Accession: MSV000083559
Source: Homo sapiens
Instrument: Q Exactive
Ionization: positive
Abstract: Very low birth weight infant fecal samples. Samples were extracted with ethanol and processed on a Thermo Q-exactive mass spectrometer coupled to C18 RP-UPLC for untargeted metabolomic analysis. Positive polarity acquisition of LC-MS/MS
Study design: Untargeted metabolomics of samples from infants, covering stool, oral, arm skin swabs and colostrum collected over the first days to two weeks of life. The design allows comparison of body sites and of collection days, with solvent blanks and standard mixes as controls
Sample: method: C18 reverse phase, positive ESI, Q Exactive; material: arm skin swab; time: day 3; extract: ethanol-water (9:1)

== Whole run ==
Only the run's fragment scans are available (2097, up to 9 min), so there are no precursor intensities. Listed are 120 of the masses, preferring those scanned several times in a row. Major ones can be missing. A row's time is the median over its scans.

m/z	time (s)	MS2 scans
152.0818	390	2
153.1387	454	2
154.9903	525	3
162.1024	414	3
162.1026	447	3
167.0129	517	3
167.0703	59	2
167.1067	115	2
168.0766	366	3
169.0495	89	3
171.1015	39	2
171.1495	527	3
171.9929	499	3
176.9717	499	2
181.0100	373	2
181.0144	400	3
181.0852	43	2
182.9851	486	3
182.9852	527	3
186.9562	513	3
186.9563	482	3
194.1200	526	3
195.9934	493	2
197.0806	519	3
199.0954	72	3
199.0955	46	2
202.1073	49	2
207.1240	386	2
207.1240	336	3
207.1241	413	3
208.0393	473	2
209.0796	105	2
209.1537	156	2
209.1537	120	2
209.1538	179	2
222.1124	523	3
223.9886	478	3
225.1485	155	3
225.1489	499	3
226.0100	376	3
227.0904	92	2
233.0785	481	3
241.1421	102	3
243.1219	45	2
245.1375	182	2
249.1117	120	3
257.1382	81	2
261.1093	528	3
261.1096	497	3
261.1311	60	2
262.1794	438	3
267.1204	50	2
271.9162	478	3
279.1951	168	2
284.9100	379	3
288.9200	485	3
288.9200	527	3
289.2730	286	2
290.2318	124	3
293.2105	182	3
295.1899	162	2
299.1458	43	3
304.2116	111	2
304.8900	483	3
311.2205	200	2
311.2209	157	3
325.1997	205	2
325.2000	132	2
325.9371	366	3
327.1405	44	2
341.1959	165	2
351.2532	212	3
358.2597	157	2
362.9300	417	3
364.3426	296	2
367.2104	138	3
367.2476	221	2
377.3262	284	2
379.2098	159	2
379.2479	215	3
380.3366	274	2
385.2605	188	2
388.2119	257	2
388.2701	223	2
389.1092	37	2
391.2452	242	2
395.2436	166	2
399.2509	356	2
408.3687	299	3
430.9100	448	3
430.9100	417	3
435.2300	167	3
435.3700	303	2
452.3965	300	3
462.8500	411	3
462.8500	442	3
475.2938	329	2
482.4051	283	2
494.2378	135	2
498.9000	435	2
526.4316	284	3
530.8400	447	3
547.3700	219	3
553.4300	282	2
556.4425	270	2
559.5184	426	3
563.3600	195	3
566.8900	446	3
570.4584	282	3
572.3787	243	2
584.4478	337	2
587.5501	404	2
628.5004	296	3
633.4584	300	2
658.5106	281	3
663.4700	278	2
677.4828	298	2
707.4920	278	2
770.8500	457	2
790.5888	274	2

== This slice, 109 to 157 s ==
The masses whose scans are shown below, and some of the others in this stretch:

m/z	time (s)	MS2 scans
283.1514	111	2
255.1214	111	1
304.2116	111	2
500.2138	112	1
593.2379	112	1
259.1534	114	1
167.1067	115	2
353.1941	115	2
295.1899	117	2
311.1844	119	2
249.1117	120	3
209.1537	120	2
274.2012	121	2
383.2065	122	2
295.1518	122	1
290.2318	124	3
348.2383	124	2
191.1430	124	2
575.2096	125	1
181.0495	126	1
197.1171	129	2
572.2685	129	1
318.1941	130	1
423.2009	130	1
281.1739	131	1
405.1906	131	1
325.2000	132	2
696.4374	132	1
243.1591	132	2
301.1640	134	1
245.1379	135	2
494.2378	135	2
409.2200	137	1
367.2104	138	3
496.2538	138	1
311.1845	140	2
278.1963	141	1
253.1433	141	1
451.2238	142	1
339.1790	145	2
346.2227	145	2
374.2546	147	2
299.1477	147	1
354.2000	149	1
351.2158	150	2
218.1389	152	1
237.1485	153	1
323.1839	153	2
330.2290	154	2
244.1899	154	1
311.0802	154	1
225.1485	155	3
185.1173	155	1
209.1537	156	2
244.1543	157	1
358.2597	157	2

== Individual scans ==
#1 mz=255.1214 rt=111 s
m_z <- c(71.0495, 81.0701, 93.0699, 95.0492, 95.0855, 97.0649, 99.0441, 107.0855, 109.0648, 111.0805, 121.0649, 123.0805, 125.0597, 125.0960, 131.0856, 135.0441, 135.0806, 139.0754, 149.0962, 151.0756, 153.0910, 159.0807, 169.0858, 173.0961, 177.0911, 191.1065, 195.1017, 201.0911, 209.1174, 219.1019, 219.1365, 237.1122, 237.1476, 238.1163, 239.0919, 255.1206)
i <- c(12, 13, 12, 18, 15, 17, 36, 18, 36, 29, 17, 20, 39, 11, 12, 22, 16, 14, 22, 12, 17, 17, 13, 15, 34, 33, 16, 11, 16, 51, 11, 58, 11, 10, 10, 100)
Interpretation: Ion formula probably C13H19O5+.
Peak assignments: 255.1206: C13H19O5+ precursor | 239.0919: C12H15O5+ (loss of CH4) | 237.1122: C13H17O4+ (loss of H2O) | 219.1019: C13H15O3+ (loss of 2 H2O) | 209.1174: C12H17O3+ (loss of CH2O2) | 201.0911: C13H13O2+ (loss of 3 H2O) | 195.1017: C11H15O3+ (loss of C2H4O2) | 191.1065: C12H15O2+ (loss of CH2O2 + H2O) | 177.0911: C11H13O2+ (loss of C2H6O3) | 173.0961: C12H13O+ | 169.0858: C9H13O3+ (loss of C4H6O2) | 159.0807: C11H11O+ | 153.0910: C9H13O2+ | 151.0756: C9H11O2+ | 149.0962: C10H13O+ | 139.0754: C8H11O2+ | 135.0806: C9H11O+ | 135.0441: C8H7O2+ | 131.0856: C10H11+ | 125.0597: C7H9O2+ | 121.0649: C8H9O+ | 111.0805: C7H11O+ | 109.0648: C7H9O+ | 107.0855: C8H11+ | 99.0441: C5H7O2+ | 97.0649: C6H9O+ | 95.0855: C7H11+ | 95.0492: C6H7O+ | 93.0699: C7H9+ | 81.0701: C6H9+ | 71.0495: C4H7O+

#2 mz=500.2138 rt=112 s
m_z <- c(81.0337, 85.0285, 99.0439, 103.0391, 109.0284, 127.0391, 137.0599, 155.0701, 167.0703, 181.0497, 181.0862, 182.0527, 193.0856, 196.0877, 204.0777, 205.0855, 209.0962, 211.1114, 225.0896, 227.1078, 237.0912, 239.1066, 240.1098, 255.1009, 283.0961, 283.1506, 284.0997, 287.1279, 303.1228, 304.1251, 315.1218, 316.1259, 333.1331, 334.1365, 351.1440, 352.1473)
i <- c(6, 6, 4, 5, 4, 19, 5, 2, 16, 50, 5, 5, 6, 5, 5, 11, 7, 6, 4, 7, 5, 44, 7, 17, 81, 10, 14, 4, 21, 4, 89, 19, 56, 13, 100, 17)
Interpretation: Likely formula C23H30O11 ([M+NH4]+, ion C23H34NO11+).
Peak assignments: 351.1440: C18H23O7+ | 333.1331: C18H21O6+ | 303.1228: C17H19O5+ | 255.1009: C16H15O3+ | 239.1066: C16H15O2+ | 237.0912: C16H13O2+ | 227.1078: C15H15O2+ | 225.0896: C15H13O2+ | 211.1114: C15H15O+ | 209.0962: C15H13O+ | 205.0855: C12H13O3+ | 193.0856: C11H13O3+ | 181.0862: C10H13O3+ | 181.0497: C9H9O4+ | 167.0703: C9H11O3+ | 137.0599: C8H9O2+ | 127.0391: C6H7O3+ | 109.0284: C6H5O2+ | 103.0391: C4H7O3+ | 99.0439: C5H7O2+ | 85.0285: C4H5O2+ | 81.0337: C5H5O+

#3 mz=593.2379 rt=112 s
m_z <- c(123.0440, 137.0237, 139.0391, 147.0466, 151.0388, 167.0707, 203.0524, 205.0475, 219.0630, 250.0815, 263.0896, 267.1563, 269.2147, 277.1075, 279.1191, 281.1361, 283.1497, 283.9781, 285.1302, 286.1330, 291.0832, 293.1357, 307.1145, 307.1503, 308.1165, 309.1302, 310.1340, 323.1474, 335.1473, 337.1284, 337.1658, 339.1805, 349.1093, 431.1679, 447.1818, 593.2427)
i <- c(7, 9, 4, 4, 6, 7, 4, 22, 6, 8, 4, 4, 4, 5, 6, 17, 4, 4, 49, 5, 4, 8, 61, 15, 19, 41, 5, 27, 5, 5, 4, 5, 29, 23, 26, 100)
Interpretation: Neutral losses: C6H10O4 to 447.1818. Ranked ion formulas (unconfirmed): C31H38NaO10+, score 0.10.

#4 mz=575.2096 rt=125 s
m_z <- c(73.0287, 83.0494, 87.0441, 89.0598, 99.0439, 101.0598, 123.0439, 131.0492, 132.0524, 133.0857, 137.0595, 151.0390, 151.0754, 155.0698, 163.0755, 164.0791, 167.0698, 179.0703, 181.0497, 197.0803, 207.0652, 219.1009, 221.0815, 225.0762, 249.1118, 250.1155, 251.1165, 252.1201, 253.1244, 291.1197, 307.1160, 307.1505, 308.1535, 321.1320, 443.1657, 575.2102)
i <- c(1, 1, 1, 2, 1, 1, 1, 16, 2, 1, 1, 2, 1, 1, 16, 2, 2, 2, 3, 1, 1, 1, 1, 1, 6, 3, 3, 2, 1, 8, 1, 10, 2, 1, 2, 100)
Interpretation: Likely formula C27H36O12 ([M+Na]+, ion C27H36NaO12+).
Peak assignments: 575.2102: C27H36NaO12+ precursor | 443.1657: C22H28NaO8+ | 291.1197: C14H20NaO5+ | 249.1118: C14H17O4+ | 225.0762: C11H13O5+ | 207.0652: C11H11O4+ | 197.0803: C10H13O4+ | 181.0497: C9H9O4+ | 179.0703: C10H11O3+ | 167.0698: C9H11O3+ | 163.0755: C10H11O2+ | 151.0754: C9H11O2+ | 151.0390: C8H7O3+ | 137.0595: C8H9O2+ | 131.0492: C9H7O+ | 101.0598: C5H9O2+ | 89.0598: C4H9O2+ | 73.0287: C3H5O2+
Structure candidates for C27H36O12 [M+Na]+, most likely first: 0.10 Lyoniside, COc1cc(C2c3c(cc(OC)c(O)c3OC)CC(CO)C2COC2OCC(O)C(O)C2O)cc(OC)c1O | 0.90 other

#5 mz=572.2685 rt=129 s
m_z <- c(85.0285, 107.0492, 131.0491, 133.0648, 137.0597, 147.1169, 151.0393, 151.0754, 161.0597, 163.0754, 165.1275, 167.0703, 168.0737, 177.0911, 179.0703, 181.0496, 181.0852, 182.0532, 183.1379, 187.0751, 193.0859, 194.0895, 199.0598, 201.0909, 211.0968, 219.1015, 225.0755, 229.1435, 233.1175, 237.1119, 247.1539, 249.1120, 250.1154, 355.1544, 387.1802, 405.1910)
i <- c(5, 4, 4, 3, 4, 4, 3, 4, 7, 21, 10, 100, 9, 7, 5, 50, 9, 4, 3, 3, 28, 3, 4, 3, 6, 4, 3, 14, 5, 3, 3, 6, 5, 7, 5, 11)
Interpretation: Likely formula C27H38O12 ([M+NH4]+, ion C27H42NO12+).
Peak assignments: 405.1910: C22H29O7+ | 249.1120: C14H17O4+ | 233.1175: C14H17O3+ | 229.1435: C12H21O4+ | 219.1015: C13H15O3+ | 211.0968: C11H15O4+ | 193.0859: C11H13O3+ | 181.0852: C10H13O3+ | 181.0496: C9H9O4+ | 179.0703: C10H11O3+ | 177.0911: C11H13O2+ | 167.0703: C9H11O3+ | 165.1275: C11H17O+ | 163.0754: C10H11O2+ | 161.0597: C10H9O2+ | 151.0754: C9H11O2+ | 147.1169: C11H15+ | 137.0597: C8H9O2+ | 131.0491: C9H7O+ | 85.0285: C4H5O2+
Structure candidates for C27H38O12 [M+NH4]+, most likely first: 0.11 Ssioriside, COc1cc(CC(CO)C(COC2OCC(O)C(O)C2O)Cc2cc(OC)c(O)c(OC)c2)cc(OC)c1O | 0.89 other

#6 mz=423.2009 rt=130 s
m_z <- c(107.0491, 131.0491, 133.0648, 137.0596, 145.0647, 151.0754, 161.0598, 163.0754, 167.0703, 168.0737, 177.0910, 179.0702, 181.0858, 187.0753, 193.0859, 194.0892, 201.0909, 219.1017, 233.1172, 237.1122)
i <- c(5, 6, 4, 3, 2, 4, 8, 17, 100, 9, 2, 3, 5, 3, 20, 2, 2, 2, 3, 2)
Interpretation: Tentatively 5,5'-Dimethoxysecoisolariciresinol, COc1cc(CC(CO)C(CO)Cc2cc(OC)c(O)c(OC)c2)cc(OC)c1O (C22H30O8, [M+H]+). Likely class: Dibenzylbutane lignans.
Peak assignments: 193.0859: C11H13O3+ | 181.0858: C10H13O3+ | 167.0703: C9H11O3+ | 163.0754: C10H11O2+ | 161.0598: C10H9O2+ | 131.0491: C9H7O+ | 107.0491: C7H7O+
Structure candidates for C22H30O8 [M+H]+, most likely first: 0.56 5,5'-Dimethoxysecoisolariciresinol, COc1cc(CC(CO)C(CO)Cc2cc(OC)c(O)c(OC)c2)cc(OC)c1O | 0.04 COc1cc(CC(O)C(O)CC(O)CCc2cc(OC)c(O)c(OC)c2)ccc1O | 0.40 other

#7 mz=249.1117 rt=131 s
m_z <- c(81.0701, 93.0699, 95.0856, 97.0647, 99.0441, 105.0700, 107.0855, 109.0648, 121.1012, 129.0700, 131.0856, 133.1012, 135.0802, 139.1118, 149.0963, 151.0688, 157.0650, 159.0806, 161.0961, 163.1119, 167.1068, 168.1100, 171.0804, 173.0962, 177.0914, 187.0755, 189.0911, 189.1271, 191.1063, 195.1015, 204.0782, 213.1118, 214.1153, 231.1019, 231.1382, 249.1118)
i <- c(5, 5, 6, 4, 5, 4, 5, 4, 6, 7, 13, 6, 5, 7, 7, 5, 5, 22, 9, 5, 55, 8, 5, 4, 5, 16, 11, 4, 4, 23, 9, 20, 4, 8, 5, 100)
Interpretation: The ion is C14H17O4+.
Peak assignments: 249.1118: C14H17O4+ precursor | 231.1019: C14H15O3+ (loss of H2O) | 204.0782: C12H12O3+• | 195.1015: C11H15O3+ (loss of C3H2O) | 191.1063: C12H15O2+ (loss of C2H2O2) | 189.0911: C12H13O2+ (loss of C2H4O2) | 187.0755: C12H11O2+ (loss of C2H6O2) | 177.0914: C11H13O2+ (loss of C3H4O2) | 173.0962: C12H13O+ (loss of C2H4O3) | 171.0804: C12H11O+ (loss of C2H6O3) | 167.1068: C10H15O2+ (loss of C4H2O2) | 163.1119: C11H15O+ (loss of C3H2O3) | 161.0961: C11H13O+ (loss of C3H4O3) | 159.0806: C11H11O+ (loss of C3H6O3) | 157.0650: C11H9O+ (loss of C3H8O3) | 149.0963: C10H13O+ | 135.0802: C9H11O+ | 131.0856: C10H11+ | 129.0700: C10H9+ | 109.0648: C7H9O+ | 107.0855: C8H11+ | 105.0700: C8H9+ | 99.0441: C5H7O2+ | 97.0647: C6H9O+ | 95.0856: C7H11+ | 93.0699: C7H9+ | 81.0701: C6H9+

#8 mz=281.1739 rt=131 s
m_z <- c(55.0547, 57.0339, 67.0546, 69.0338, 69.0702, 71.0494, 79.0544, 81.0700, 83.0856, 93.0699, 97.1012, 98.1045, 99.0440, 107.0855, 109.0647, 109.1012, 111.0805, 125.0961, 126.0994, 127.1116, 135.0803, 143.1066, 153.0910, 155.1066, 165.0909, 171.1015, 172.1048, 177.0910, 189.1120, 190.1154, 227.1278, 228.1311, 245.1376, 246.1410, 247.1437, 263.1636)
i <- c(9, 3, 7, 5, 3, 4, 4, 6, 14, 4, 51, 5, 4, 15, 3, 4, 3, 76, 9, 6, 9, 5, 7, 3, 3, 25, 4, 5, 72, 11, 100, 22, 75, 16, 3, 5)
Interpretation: The ion is C16H25O4+.
Peak assignments: 263.1636: C16H23O3+ (loss of H2O) | 227.1278: C12H19O4+ (loss of C4H6) | 189.1120: C9H17O4+ (loss of C7H8) | 177.0910: C11H13O2+ | 171.1015: C9H15O3+ | 153.0910: C9H13O2+ | 143.1066: C8H15O2+ | 135.0803: C9H11O+ | 127.1116: C8H15O+ | 107.0855: C8H11+ | 97.1012: C7H13+ | 93.0699: C7H9+ | 83.0856: C6H11+ | 81.0700: C6H9+ | 79.0544: C6H7+ | 69.0338: C4H5O+ | 67.0546: C5H7+ | 55.0547: C4H7+

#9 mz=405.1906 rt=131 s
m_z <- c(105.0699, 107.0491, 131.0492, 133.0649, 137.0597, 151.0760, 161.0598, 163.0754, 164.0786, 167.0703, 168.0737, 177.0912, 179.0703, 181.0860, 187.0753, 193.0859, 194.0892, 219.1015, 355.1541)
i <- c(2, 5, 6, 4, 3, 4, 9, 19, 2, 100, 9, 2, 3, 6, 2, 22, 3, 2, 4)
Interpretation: Appears at about the same time as scan 6, and the two masses fit one molecule, C22H30O8, as [M+H]+ there and [M+H-H2O]+ here. So this ion is probably C22H29O7+.
Peak assignments: 193.0859: C11H13O3+ | 181.0860: C10H13O3+ | 167.0703: C9H11O3+ | 163.0754: C10H11O2+ | 161.0598: C10H9O2+ | 151.0760: C9H11O2+ | 131.0492: C9H7O+ | 107.0491: C7H7O+

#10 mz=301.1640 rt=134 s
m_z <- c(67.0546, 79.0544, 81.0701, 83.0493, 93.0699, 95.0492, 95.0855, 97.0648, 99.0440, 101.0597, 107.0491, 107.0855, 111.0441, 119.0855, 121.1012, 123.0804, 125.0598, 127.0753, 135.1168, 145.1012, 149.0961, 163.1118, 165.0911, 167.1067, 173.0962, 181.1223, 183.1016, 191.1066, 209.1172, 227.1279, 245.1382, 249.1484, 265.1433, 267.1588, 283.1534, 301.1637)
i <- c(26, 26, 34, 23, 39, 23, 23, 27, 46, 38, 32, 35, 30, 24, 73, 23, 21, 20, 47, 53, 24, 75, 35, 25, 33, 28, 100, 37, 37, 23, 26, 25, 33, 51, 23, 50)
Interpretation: The ion is C15H25O6+.
Peak assignments: 301.1637: C15H25O6+ precursor | 283.1534: C15H23O5+ (loss of H2O) | 265.1433: C15H21O4+ (loss of 2 H2O) | 245.1382: C12H21O5+ (loss of C3H4O) | 227.1279: C12H19O4+ (loss of C3H6O2) | 209.1172: C12H17O3+ (loss of C3H8O3) | 191.1066: C12H15O2+ | 183.1016: C10H15O3+ | 181.1223: C11H17O2+ | 173.0962: C12H13O+ | 167.1067: C10H15O2+ | 165.0911: C10H13O2+ | 163.1118: C11H15O+ | 149.0961: C10H13O+ | 145.1012: C11H13+ | 135.1168: C10H15+ | 127.0753: C7H11O2+ | 125.0598: C7H9O2+ | 119.0855: C9H11+ | 111.0441: C6H7O2+ | 107.0855: C8H11+ | 107.0491: C7H7O+ | 101.0597: C5H9O2+ | 99.0440: C5H7O2+ | 97.0648: C6H9O+ | 95.0855: C7H11+ | 95.0492: C6H7O+ | 93.0699: C7H9+ | 83.0493: C5H7O+ | 81.0701: C6H9+ | 79.0544: C6H7+ | 67.0546: C5H7+

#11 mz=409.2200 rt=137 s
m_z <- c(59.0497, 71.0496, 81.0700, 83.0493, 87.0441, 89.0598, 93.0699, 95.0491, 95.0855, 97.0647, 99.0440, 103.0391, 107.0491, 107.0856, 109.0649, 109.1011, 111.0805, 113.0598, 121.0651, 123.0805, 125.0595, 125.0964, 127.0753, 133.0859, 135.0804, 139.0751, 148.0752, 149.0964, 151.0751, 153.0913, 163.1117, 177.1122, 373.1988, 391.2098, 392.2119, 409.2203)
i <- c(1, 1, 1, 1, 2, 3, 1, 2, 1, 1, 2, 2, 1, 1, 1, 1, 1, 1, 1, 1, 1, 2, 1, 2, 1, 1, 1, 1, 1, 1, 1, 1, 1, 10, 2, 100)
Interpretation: Likely formula C20H34O7 ([M+Na]+, ion C20H34NaO7+).
Peak assignments: 409.2203: C20H34NaO7+ precursor | 391.2098: C20H32NaO6+ (loss of H2O) | 177.1122: C8H17O4+ | 163.1117: C11H15O+ | 153.0913: C9H13O2+ | 151.0751: C9H11O2+ | 149.0964: C10H13O+ | 139.0751: C8H11O2+ | 135.0804: C9H11O+ | 127.0753: C7H11O2+ | 125.0595: C7H9O2+ | 121.0651: C8H9O+ | 113.0598: C6H9O2+ | 111.0805: C7H11O+ | 109.1011: C8H13+ | 109.0649: C7H9O+ | 107.0856: C8H11+ | 107.0491: C7H7O+ | 103.0391: C4H7O3+ | 99.0440: C5H7O2+ | 97.0647: C6H9O+ | 95.0855: C7H11+ | 95.0491: C6H7O+ | 93.0699: C7H9+ | 89.0598: C4H9O2+ | 87.0441: C4H7O2+ | 83.0493: C5H7O+ | 81.0700: C6H9+ | 71.0496: C4H7O+ | 59.0497: C3H7O+

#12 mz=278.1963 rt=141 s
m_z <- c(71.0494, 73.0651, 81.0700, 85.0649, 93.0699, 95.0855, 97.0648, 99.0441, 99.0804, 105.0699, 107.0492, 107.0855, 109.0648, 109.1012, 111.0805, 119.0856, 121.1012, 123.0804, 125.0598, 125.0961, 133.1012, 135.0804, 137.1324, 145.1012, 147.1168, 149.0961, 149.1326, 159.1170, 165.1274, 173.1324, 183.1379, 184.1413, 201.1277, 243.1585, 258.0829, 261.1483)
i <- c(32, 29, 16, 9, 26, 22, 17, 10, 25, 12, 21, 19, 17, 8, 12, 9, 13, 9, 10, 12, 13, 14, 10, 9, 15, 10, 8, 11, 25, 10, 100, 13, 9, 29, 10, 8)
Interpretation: Likely formula C13H24O5 ([M+NH4]+, ion C13H28NO5+).
Peak assignments: 243.1585: C13H23O4+ (loss of H2O + NH3) | 183.1379: C11H19O2+ | 165.1274: C11H17O+ | 159.1170: C12H15+ | 149.1326: C11H17+ | 149.0961: C10H13O+ | 147.1168: C11H15+ | 145.1012: C11H13+ | 137.1324: C10H17+ | 135.0804: C9H11O+ | 125.0598: C7H9O2+ | 119.0856: C9H11+ | 111.0805: C7H11O+ | 109.1012: C8H13+ | 109.0648: C7H9O+ | 107.0855: C8H11+ | 107.0492: C7H7O+ | 105.0699: C8H9+ | 99.0804: C6H11O+ | 99.0441: C5H7O2+ | 97.0648: C6H9O+ | 95.0855: C7H11+ | 93.0699: C7H9+ | 85.0649: C5H9O+ | 81.0700: C6H9+ | 73.0651: C4H9O+ | 71.0494: C4H7O+

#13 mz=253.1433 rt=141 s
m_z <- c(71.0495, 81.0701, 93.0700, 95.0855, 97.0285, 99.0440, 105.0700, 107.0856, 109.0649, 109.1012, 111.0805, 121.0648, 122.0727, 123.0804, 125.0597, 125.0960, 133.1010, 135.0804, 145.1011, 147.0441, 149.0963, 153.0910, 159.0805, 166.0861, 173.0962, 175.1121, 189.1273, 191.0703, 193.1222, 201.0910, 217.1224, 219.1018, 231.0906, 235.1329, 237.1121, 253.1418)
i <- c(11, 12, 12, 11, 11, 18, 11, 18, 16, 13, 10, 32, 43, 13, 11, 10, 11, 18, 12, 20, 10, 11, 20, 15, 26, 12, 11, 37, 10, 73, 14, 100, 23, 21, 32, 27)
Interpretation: Likely formula C14H20O4 ([M+H]+, ion C14H21O4+).
Peak assignments: 253.1418: C14H21O4+ precursor | 237.1121: C13H17O4+ (loss of CH4) | 235.1329: C14H19O3+ (loss of H2O) | 219.1018: C13H15O3+ | 217.1224: C14H17O2+ (loss of 2 H2O) | 201.0910: C13H13O2+ | 193.1222: C12H17O2+ (loss of C2H4O2) | 191.0703: C11H11O3+ | 189.1273: C13H17O+ (loss of CH2O2 + H2O) | 175.1121: C12H15O+ (loss of C2H6O3) | 173.0962: C12H13O+ | 159.0805: C11H11O+ | 153.0910: C9H13O2+ | 149.0963: C10H13O+ | 145.1011: C11H13+ | 135.0804: C9H11O+ | 125.0597: C7H9O2+ | 122.0727: C8H10O+• | 121.0648: C8H9O+ | 111.0805: C7H11O+ | 109.1012: C8H13+ | 109.0649: C7H9O+ | 107.0856: C8H11+ | 105.0700: C8H9+ | 99.0440: C5H7O2+ | 97.0285: C5H5O2+ | 95.0855: C7H11+ | 93.0700: C7H9+ | 81.0701: C6H9+ | 71.0495: C4H7O+

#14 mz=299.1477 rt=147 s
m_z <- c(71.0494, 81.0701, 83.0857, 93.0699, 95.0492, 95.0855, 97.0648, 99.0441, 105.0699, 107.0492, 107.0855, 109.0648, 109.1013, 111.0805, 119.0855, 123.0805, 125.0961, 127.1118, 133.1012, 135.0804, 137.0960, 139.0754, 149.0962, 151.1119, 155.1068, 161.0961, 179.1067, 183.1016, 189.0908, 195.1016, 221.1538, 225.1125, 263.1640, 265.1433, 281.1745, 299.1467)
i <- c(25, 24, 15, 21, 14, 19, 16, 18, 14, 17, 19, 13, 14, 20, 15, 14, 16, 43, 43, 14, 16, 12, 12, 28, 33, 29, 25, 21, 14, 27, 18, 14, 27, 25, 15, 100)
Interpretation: Likely formula C15H22O6 ([M+H]+, ion C15H23O6+). A better scan would help confirm this.
Peak assignments: 299.1467: C15H23O6+ precursor | 225.1125: C12H17O4+ (loss of C3H6O2) | 221.1538: C14H21O2+ (loss of CH2O4) | 195.1016: C11H15O3+ | 189.0908: C12H13O2+ | 183.1016: C10H15O3+ | 179.1067: C11H15O2+ | 161.0961: C11H13O+ | 155.1068: C9H15O2+ | 151.1119: C10H15O+ | 149.0962: C10H13O+ | 139.0754: C8H11O2+ | 137.0960: C9H13O+ | 135.0804: C9H11O+ | 127.1118: C8H15O+ | 119.0855: C9H11+ | 111.0805: C7H11O+ | 109.1013: C8H13+ | 109.0648: C7H9O+ | 107.0855: C8H11+ | 107.0492: C7H7O+ | 105.0699: C8H9+ | 99.0441: C5H7O2+ | 97.0648: C6H9O+ | 95.0855: C7H11+ | 95.0492: C6H7O+ | 93.0699: C7H9+ | 83.0857: C6H11+ | 81.0701: C6H9+ | 71.0494: C4H7O+

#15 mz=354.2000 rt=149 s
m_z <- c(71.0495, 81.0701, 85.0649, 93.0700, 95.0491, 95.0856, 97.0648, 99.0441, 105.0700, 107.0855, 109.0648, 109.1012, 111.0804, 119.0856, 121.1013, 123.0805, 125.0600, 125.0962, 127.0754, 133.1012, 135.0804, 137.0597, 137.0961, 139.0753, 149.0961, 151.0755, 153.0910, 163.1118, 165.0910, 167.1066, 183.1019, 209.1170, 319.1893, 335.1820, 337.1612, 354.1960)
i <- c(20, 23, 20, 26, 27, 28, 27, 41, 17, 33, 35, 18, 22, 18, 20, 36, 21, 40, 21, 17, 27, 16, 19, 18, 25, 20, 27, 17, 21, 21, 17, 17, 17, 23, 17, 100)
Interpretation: Ion formula probably C15H29N3NaO5+. The call may need more than this one scan.
Peak assignments: 354.1960: C15H29N3NaO5+ precursor | 209.1170: C12H17O3+ | 183.1019: C10H15O3+ | 167.1066: C10H15O2+ | 165.0910: C10H13O2+ | 163.1118: C11H15O+ | 153.0910: C9H13O2+ | 151.0755: C9H11O2+ | 149.0961: C10H13O+ | 139.0753: C8H11O2+ | 137.0961: C9H13O+ | 137.0597: C8H9O2+ | 135.0804: C9H11O+ | 127.0754: C7H11O2+ | 125.0600: C7H9O2+ | 119.0856: C9H11+ | 111.0804: C7H11O+ | 109.1012: C8H13+ | 109.0648: C7H9O+ | 107.0855: C8H11+ | 105.0700: C8H9+ | 99.0441: C5H7O2+ | 97.0648: C6H9O+ | 95.0856: C7H11+ | 95.0491: C6H7O+ | 93.0700: C7H9+ | 85.0649: C5H9O+ | 81.0701: C6H9+ | 71.0495: C4H7O+

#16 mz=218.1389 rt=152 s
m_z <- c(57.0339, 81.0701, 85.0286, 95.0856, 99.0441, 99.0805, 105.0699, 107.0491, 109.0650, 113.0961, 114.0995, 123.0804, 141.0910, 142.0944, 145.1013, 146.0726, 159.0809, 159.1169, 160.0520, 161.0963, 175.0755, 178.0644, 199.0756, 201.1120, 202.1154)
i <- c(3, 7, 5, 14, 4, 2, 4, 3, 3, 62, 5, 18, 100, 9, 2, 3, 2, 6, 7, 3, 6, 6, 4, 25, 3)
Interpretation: Likely formula C10H16O4 ([M+NH4]+, ion C10H20NO4+).
Peak assignments: 201.1120: C10H17O4+ (loss of NH3) | 141.0910: C8H13O2+ (loss of C2H7NO2) | 113.0961: C7H13O+ | 95.0856: C7H11+ | 85.0286: C4H5O2+ | 81.0701: C6H9+

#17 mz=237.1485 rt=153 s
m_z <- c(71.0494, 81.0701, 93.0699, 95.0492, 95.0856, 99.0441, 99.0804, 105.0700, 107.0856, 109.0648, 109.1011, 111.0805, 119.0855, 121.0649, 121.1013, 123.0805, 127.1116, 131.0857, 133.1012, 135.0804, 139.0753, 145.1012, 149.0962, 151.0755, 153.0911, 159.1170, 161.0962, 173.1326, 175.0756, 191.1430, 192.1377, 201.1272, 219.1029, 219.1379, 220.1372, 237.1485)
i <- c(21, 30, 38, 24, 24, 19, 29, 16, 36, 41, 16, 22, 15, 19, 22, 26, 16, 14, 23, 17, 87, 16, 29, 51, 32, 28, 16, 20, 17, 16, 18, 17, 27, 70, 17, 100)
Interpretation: The ion is C14H21O3+.
Peak assignments: 237.1485: C14H21O3+ precursor | 219.1379: C14H19O2+ (loss of H2O) | 201.1272: C14H17O+ (loss of 2 H2O) | 191.1430: C13H19O+ (loss of CH2O2) | 175.0756: C11H11O2+ | 173.1326: C13H17+ (loss of CH2O2 + H2O) | 161.0962: C11H13O+ (loss of C3H8O2) | 159.1170: C12H15+ (loss of C2H6O3) | 153.0911: C9H13O2+ (loss of C5H8O) | 151.0755: C9H11O2+ (loss of C5H10O) | 149.0962: C10H13O+ (loss of C4H8O2) | 145.1012: C11H13+ (loss of C3H8O3) | 139.0753: C8H11O2+ (loss of C6H10O) | 135.0804: C9H11O+ | 131.0857: C10H11+ | 127.1116: C8H15O+ | 121.0649: C8H9O+ | 119.0855: C9H11+ | 111.0805: C7H11O+ | 109.1011: C8H13+ | 109.0648: C7H9O+ | 107.0856: C8H11+ | 105.0700: C8H9+ | 99.0804: C6H11O+ | 99.0441: C5H7O2+ | 95.0856: C7H11+ | 95.0492: C6H7O+ | 93.0699: C7H9+ | 81.0701: C6H9+ | 71.0494: C4H7O+

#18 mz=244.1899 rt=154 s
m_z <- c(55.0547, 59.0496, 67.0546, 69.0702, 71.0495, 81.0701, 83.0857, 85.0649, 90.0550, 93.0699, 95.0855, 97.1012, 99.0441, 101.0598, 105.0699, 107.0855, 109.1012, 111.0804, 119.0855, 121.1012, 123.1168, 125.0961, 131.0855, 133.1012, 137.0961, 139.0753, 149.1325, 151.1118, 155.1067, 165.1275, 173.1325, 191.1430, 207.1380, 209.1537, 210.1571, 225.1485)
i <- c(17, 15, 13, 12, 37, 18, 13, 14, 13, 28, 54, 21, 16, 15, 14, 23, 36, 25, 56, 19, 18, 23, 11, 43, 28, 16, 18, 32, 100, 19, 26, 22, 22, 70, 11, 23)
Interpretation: Likely formula C13H22O3 ([M+NH4]+, ion C13H26NO3+).
Peak assignments: 209.1537: C13H21O2+ (loss of H2O + NH3) | 191.1430: C13H19O+ (loss of 2 H2O + NH3) | 173.1325: C13H17+ | 165.1275: C11H17O+ | 155.1067: C9H15O2+ (loss of C4H11NO) | 151.1118: C10H15O+ | 149.1325: C11H17+ | 131.0855: C10H11+ | 123.1168: C9H15+ | 119.0855: C9H11+ | 111.0804: C7H11O+ | 109.1012: C8H13+ | 107.0855: C8H11+ | 105.0699: C8H9+ | 101.0598: C5H9O2+ | 99.0441: C5H7O2+ | 97.1012: C7H13+ | 95.0855: C7H11+ | 93.0699: C7H9+ | 85.0649: C5H9O+ | 83.0857: C6H11+ | 81.0701: C6H9+ | 71.0495: C4H7O+ | 69.0702: C5H9+ | 67.0546: C5H7+ | 59.0496: C3H7O+ | 55.0547: C4H7+

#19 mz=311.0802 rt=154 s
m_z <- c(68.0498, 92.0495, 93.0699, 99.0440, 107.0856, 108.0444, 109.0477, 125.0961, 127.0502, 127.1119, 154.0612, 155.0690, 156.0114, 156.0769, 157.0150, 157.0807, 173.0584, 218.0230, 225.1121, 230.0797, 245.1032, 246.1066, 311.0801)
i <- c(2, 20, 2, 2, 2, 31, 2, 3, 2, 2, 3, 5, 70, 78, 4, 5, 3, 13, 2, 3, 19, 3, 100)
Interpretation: [M+H]+ of Sulfadimethoxine (C12H14N4O4S); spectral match. COc1cc(NS(=O)(=O)c2ccc(N)cc2)nc(OC)n1 Ambiguous: Sulfadoxine (COc1ncnc(NS(=O)(=O)c2ccc(N)cc2)c1OC) fits too. (Benzenoids > Benzene and substituted derivatives).
Peak assignments: 311.0801: C12H15N4O4S+ precursor | 245.1032: C12H13N4O2+ (loss of H2O2S) | 218.0230: C6H8N3O4S+ (loss of C6H7N) | 156.0769: C6H10N3O2+ | 156.0114: C6H6NO2S+ | 154.0612: C6H8N3O2+ | 127.0502: C5H7N2O2+ | 108.0444: C6H6NO+ | 92.0495: C6H6N+

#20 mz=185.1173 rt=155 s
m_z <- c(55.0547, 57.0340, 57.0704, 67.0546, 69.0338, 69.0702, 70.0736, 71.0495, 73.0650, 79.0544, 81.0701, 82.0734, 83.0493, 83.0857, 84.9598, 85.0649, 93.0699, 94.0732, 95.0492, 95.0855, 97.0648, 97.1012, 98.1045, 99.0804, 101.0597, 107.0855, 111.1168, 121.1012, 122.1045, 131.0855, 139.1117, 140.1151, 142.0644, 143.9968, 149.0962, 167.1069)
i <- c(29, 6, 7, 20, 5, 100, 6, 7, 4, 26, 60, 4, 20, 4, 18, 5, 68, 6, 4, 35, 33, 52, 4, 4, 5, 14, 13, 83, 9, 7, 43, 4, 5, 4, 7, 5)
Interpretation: Likely formula C10H16O3 ([M+H]+, ion C10H17O3+).
Peak assignments: 167.1069: C10H15O2+ (loss of H2O) | 149.0962: C10H13O+ (loss of 2 H2O) | 139.1117: C9H15O+ (loss of CH2O2) | 131.0855: C10H11+ (loss of 3 H2O) | 111.1168: C8H15+ (loss of C2H2O3) | 107.0855: C8H11+ (loss of C2H6O3) | 101.0597: C5H9O2+ (loss of C5H8O) | 97.1012: C7H13+ (loss of C3H4O3) | 97.0648: C6H9O+ (loss of C4H8O2) | 95.0855: C7H11+ (loss of C3H6O3) | 93.0699: C7H9+ (loss of C3H8O3) | 85.0649: C5H9O+ | 83.0493: C5H7O+ | 81.0701: C6H9+ | 79.0544: C6H7+ | 73.0650: C4H9O+ | 71.0495: C4H7O+ | 69.0702: C5H9+ | 69.0338: C4H5O+ | 67.0546: C5H7+ | 57.0704: C4H9+ | 57.0340: C3H5O+ | 55.0547: C4H7+
Structure candidates, most likely first: 0.18 Sebacic acid, O=C(O)CCCCCCCCC(=O)O as [M+H-H2O]+ | 0.03 oxacycloundecane-2,11-dione, O=C1CCCCCCCCC(=O)O1 as [M+H]+ | 0.79 other

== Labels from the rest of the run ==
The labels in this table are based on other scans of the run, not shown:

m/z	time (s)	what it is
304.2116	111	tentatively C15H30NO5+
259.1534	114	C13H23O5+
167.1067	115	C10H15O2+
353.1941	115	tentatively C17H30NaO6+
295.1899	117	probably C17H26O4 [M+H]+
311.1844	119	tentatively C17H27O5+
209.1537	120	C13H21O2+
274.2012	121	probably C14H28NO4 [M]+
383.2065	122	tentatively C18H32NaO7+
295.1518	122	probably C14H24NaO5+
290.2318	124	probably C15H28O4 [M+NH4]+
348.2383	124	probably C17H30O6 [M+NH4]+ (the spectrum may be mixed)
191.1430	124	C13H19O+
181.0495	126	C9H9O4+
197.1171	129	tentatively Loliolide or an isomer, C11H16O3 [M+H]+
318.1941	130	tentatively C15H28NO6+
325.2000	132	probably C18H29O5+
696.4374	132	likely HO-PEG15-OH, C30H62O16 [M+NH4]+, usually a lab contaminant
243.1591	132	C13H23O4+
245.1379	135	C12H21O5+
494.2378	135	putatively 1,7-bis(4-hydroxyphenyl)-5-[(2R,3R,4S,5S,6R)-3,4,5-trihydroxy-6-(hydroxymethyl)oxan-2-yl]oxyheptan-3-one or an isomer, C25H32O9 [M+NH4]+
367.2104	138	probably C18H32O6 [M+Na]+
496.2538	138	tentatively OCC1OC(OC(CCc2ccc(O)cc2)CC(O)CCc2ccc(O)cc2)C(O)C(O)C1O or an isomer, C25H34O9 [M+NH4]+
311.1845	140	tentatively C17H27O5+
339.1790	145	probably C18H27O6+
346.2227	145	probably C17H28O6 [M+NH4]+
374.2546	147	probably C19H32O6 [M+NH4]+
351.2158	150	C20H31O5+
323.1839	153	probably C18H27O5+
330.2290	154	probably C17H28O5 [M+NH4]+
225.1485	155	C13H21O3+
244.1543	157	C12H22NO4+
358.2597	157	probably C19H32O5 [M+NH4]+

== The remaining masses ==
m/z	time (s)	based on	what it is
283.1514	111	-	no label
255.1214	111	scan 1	tentatively C13H19O5+
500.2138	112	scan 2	probably C23H30O11 [M+NH4]+
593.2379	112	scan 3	no label
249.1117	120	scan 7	C14H17O4+
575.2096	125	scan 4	probably C27H36O12 [M+Na]+
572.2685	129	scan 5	probably C27H38O12 [M+NH4]+
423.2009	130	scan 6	tentatively 5,5'-Dimethoxysecoisolariciresinol, C22H30O8 [M+H]+
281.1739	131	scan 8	C16H25O4+
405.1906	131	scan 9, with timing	probably [M+H-H2O]+ of the molecule that gives 423.2009 (tentatively 5,5'-Dimethoxysecoisolariciresinol)
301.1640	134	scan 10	C15H25O6+
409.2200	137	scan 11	probably C20H34O7 [M+Na]+
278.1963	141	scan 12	probably C13H24O5 [M+NH4]+
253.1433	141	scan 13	probably C14H20O4 [M+H]+
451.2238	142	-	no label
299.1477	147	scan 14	probably C15H22O6 [M+H]+
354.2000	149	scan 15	tentatively C15H29N3NaO5+
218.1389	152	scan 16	probably C10H16O4 [M+NH4]+
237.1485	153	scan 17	C14H21O3+
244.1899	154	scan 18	probably C13H22O3 [M+NH4]+
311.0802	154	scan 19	putatively Sulfadimethoxine or an isomer, C12H14N4O4S [M+H]+, often an added standard
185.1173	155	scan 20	probably C10H16O3 [M+H]+
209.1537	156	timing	probably [M+H-H2O]+ of the molecule that gives 244.1899 (C13H22O3)

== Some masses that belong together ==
- At 130 s, 2 masses probably come from one molecule, tentatively 5,5'-Dimethoxysecoisolariciresinol (C22H30O8): 423.2009 [M+H]+ and 405.1906 [M+H-H2O]+.
- At 154 s, 2 masses probably come from one molecule, C13H22O3: 244.1899 [M+NH4]+ and 209.1537 [M+H-H2O]+.